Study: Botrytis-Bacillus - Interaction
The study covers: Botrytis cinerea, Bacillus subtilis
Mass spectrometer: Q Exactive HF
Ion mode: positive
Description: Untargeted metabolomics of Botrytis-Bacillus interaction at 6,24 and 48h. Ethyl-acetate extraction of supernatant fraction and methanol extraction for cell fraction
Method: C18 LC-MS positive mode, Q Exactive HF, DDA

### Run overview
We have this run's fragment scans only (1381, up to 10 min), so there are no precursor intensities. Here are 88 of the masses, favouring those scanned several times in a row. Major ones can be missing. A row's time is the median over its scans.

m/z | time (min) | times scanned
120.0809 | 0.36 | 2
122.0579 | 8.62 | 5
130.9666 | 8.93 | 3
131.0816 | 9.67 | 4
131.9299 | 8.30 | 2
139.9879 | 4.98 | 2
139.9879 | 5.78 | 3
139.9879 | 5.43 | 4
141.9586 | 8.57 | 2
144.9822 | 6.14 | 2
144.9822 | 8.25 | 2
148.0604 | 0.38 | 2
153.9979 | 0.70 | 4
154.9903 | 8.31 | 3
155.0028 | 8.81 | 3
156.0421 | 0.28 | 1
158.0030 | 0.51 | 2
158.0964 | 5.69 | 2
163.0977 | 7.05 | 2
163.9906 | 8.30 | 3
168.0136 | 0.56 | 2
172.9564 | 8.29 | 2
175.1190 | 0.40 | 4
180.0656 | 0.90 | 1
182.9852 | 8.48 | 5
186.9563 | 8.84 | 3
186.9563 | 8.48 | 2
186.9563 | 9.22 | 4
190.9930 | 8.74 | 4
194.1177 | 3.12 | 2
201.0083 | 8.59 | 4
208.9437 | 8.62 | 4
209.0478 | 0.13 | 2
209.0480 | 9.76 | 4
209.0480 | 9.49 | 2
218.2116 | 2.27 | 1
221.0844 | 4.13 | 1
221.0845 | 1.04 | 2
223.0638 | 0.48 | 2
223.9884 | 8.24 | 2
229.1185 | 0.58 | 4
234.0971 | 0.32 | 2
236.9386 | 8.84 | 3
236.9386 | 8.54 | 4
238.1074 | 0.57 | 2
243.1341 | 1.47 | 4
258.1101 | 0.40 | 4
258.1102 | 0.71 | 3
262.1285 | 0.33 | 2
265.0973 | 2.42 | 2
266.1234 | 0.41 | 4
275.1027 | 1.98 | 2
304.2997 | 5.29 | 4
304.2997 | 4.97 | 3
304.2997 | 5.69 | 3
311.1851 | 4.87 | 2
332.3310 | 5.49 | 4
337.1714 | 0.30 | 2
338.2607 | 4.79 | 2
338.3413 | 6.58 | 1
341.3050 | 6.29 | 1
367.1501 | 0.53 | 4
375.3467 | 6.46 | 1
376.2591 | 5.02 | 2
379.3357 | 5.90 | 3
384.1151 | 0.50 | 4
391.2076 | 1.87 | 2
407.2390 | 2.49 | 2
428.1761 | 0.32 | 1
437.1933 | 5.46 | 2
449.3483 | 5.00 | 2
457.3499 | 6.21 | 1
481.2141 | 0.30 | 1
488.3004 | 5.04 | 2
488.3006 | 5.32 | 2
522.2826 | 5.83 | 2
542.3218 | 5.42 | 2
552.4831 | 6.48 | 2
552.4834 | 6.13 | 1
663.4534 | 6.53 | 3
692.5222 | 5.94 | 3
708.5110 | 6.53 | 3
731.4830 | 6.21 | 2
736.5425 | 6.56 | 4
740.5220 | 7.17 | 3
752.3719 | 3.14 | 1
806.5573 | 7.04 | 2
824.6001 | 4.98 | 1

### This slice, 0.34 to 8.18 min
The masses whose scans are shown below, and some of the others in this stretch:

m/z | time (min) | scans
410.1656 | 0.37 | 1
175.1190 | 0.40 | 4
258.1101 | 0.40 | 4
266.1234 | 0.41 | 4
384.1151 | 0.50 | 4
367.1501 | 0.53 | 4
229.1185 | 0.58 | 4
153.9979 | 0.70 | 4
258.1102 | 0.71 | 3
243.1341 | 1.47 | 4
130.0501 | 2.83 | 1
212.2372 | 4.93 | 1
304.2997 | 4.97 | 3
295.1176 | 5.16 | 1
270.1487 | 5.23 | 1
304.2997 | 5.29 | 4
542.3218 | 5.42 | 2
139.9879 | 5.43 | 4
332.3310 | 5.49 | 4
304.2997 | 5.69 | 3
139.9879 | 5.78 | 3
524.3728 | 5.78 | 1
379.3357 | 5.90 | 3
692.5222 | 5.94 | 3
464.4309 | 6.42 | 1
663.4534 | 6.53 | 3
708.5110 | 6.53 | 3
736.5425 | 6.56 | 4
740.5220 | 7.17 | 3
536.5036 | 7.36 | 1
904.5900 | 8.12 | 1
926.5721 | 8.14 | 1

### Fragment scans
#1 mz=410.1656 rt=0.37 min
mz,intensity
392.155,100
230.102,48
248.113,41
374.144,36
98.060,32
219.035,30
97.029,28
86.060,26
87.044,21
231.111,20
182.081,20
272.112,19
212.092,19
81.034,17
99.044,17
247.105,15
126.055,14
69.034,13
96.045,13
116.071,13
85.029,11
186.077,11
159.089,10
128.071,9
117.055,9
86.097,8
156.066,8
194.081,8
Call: Composition C16H28NO11+; not identified further.
Assigned peaks:
- 69.034 = C4H5O+
- 81.034 = C5H5O+
- 85.029 = C4H5O2+
- 86.060 = C4H8NO+
- 86.097 = C5H12N+
- 87.044 = C4H7O2+
- 96.045 = C5H6NO+
- 97.029 = C5H5O2+
- 98.060 = C5H8NO+
- 99.044 = C5H7O2+
- 116.071 = C5H10NO2+
- 117.055 = C5H9O3+
- 126.055 = C6H8NO2+
- 128.071 = C6H10NO2+
- 156.066 = C7H10NO3+
- 182.081 = C9H12NO3+
- 186.077 = C8H12NO4+
- 194.081 = C10H12NO3+
- 212.092 = C10H14NO4+
- 230.102 = C10H16NO5+
- 248.113 = C10H18NO6+
- 392.155 = C16H26NO10+

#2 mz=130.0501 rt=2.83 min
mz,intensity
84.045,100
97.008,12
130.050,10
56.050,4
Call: Composition C5H8NO3+; not identified further.
Assigned peaks:
- 84.045 = C4H6NO+
- 130.050 = C5H8NO3+ (precursor)
Chance of each structure for C5H7NO3 [M+H]+:
- Pyroglutamic acid, O=C1CCC(C(=O)O)N1 (0.27)
- 5-hydroxy-2,3-dihydro-1H-pyrrole-2-carboxylic acid, O=C(O)C1CC=C(O)N1 (0.05)
- none of these (0.68)

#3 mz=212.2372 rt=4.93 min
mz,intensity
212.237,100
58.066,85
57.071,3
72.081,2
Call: Composition C14H30N+; not identified further.
Assigned peaks:
- 58.066 = C3H8N+
- 212.237 = C14H30N+ (precursor)

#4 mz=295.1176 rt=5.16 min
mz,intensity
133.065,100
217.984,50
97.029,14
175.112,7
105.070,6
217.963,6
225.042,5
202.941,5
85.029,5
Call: Composition C15H19O6+; not identified further.
Assigned peaks:
- 85.029 = C4H5O2+
- 97.029 = C5H5O2+
- 105.070 = C8H9+
- 133.065 = C9H9O+
- 175.112 = C12H15O+

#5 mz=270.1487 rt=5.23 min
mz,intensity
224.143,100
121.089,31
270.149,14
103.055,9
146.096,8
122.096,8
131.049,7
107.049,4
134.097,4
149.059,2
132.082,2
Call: C17H20NO2+; most likely C17H19NO2 as [M+H]+. No structure assigned.
Assigned peaks:
- 103.055 = C8H7+
- 107.049 = C7H7O+
- 121.089 = C8H11N+•
- 122.096 = C8H12N+
- 131.049 = C9H7O+
- 146.096 = C10H12N+
- 224.143 = C16H18N+
- 270.149 = C17H20NO2+ (precursor)
Chance of each structure for C17H19NO2 [M+H]+:
- Cc1cc(C)cc(NC(Cc2ccccc2)C(=O)O)c1 (in silico) (0.12)
- 2-(3,4-dimethylanilino)-3-phenylpropanoic acid, Cc1ccc(NC(Cc2ccccc2)C(=O)O)cc1C (0.03)
- 2-(2,6-dimethylanilino)-3-phenylpropanoic acid, Cc1cccc(C)c1NC(Cc1ccccc1)C(=O)O (0.03)
- none of these (0.82)

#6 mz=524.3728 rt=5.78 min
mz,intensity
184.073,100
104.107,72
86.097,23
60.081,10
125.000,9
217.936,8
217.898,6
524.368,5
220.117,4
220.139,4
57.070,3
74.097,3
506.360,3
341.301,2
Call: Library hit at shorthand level: LPC 18:0 | C26H55NO7P | [M]+.
Assigned peaks:
- 60.081 = C3H10N+
- 86.097 = C5H12N+
- 104.107 = C5H14NO+
- 125.000 = C2H6O4P+
- 184.073 = C5H15NO4P+
- 524.368 = C26H55NO7P+ (precursor)

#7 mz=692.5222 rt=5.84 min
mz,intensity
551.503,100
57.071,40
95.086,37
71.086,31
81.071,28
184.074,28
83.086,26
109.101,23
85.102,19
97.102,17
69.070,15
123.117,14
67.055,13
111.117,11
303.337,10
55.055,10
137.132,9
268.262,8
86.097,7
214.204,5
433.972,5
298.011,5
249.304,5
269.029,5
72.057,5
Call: Composition C37H75NO8P+; not identified further.
Assigned peaks:
- 55.055 = C4H7+
- 57.071 = C4H9+
- 67.055 = C5H7+
- 69.070 = C5H9+
- 71.086 = C5H11+
- 81.071 = C6H9+
- 83.086 = C6H11+
- 85.102 = C6H13+
- 86.097 = C5H12N+
- 95.086 = C7H11+
- 97.102 = C7H13+
- 109.101 = C8H13+
- 111.117 = C8H15+
- 123.117 = C9H15+
- 137.132 = C10H17+
- 184.074 = C5H15NO4P+
- 551.503 = C35H67O4+

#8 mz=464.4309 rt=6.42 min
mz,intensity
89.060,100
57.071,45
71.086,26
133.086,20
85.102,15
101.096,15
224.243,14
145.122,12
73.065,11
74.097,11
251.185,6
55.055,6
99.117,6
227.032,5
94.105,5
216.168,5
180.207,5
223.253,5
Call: C26H58NO5+; most likely C26H54O5 as [M+NH4]+. No structure assigned.
Assigned peaks:
- 55.055 = C4H7+
- 57.071 = C4H9+
- 71.086 = C5H11+
- 73.065 = C4H9O+
- 85.102 = C6H13+
- 99.117 = C7H15+
- 101.096 = C6H13O+
- 145.122 = C8H17O2+
Chance of each structure for C26H54O5 [M+NH4]+:
- CCCCCCCCCCCCCCOCCOCCOCCOCCOCCCC (in silico) (0.20)
- none of these (0.80)

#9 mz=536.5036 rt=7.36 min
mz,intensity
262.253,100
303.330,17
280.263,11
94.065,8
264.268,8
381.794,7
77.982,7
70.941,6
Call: C34H66NO3+; most likely C34H65NO3 as [M+H]+. No structure assigned.
Assigned peaks:
- 94.065 = C6H8N+
- 262.253 = C18H32N+

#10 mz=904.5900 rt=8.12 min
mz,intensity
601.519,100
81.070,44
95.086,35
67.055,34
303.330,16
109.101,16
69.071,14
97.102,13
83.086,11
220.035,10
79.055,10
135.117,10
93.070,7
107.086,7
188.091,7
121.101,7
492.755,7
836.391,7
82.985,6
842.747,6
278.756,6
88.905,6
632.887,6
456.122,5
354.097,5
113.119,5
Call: Composition C47H87NO13P+; not identified further.
Assigned peaks:
- 67.055 = C5H7+
- 69.071 = C5H9+
- 79.055 = C6H7+
- 81.070 = C6H9+
- 83.086 = C6H11+
- 93.070 = C7H9+
- 95.086 = C7H11+
- 97.102 = C7H13+
- 107.086 = C8H11+
- 109.101 = C8H13+
- 121.101 = C9H13+
- 135.117 = C10H15+
- 188.091 = C8H14NO4+
- 354.097 = C19H16NO6+
- 601.519 = C39H69O4+

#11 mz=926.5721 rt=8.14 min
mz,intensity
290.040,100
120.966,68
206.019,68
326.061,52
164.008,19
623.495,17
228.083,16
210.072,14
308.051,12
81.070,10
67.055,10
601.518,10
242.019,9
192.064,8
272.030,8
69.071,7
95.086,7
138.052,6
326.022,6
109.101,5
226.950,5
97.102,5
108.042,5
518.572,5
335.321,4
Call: C47H86NNaO13P+; most likely C47H86NO13P as [M+Na]+. No structure assigned.
Assigned peaks:
- 67.055 = C5H7+
- 69.071 = C5H9+
- 81.070 = C6H9+
- 95.086 = C7H11+
- 97.102 = C7H13+
- 108.042 = C4H7NNaO+
- 109.101 = C8H13+
- 138.052 = C5H9NNaO2+
- 164.008 = C2H8NNaO4P+
- 192.064 = C8H11NNaO3+
- 206.019 = C4H10NNaO5P+
- 242.019 = C7H10NNaO5P+
- 272.030 = C8H12NNaO6P+
- 290.040 = C8H14NNaO7P+
- 601.518 = C37H70NaO4+

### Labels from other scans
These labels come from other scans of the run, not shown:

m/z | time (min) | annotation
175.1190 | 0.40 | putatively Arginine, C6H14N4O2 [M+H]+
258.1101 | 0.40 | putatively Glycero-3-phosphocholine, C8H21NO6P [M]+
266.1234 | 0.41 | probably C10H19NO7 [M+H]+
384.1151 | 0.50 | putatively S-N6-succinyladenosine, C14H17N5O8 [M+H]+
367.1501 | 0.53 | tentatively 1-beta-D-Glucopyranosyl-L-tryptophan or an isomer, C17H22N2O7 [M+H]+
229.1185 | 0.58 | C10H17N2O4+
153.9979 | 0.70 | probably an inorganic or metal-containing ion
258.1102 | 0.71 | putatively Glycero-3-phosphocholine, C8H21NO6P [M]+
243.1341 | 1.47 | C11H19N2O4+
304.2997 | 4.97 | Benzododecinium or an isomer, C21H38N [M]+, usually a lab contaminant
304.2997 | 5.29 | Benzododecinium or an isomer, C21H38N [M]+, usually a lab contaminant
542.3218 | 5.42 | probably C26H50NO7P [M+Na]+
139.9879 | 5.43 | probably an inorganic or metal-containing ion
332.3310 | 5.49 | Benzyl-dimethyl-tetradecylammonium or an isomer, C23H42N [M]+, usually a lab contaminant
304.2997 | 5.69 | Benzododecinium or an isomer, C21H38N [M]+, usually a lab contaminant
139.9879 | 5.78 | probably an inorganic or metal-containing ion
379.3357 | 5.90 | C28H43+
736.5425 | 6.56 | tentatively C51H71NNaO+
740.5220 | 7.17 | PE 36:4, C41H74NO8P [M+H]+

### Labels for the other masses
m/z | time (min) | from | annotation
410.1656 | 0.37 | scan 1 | C16H28NO11+
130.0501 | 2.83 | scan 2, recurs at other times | C5H8NO3+ (perhaps background, or a peak's tail)
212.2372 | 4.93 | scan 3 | C14H30N+
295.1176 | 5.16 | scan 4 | C15H19O6+
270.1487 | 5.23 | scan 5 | probably C17H19NO2 [M+H]+
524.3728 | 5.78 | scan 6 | putatively LPC 18:0, C26H55NO7P [M]+
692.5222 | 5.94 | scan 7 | C37H75NO8P+
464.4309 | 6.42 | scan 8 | probably C26H54O5 [M+NH4]+, in a PEG-type series, so probably a contaminant
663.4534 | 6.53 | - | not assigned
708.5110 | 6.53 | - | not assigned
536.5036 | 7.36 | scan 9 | probably C34H65NO3 [M+H]+
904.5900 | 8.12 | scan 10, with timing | probably [M+H]+ of the molecule that gives 926.5721 (C47H86NO13P)
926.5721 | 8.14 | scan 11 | probably C47H86NO13P [M+Na]+

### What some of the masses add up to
- At 8.14 min, 2 masses probably come from one molecule, C47H86NO13P: 926.5721 [M+Na]+ and 904.5900 [M+H]+.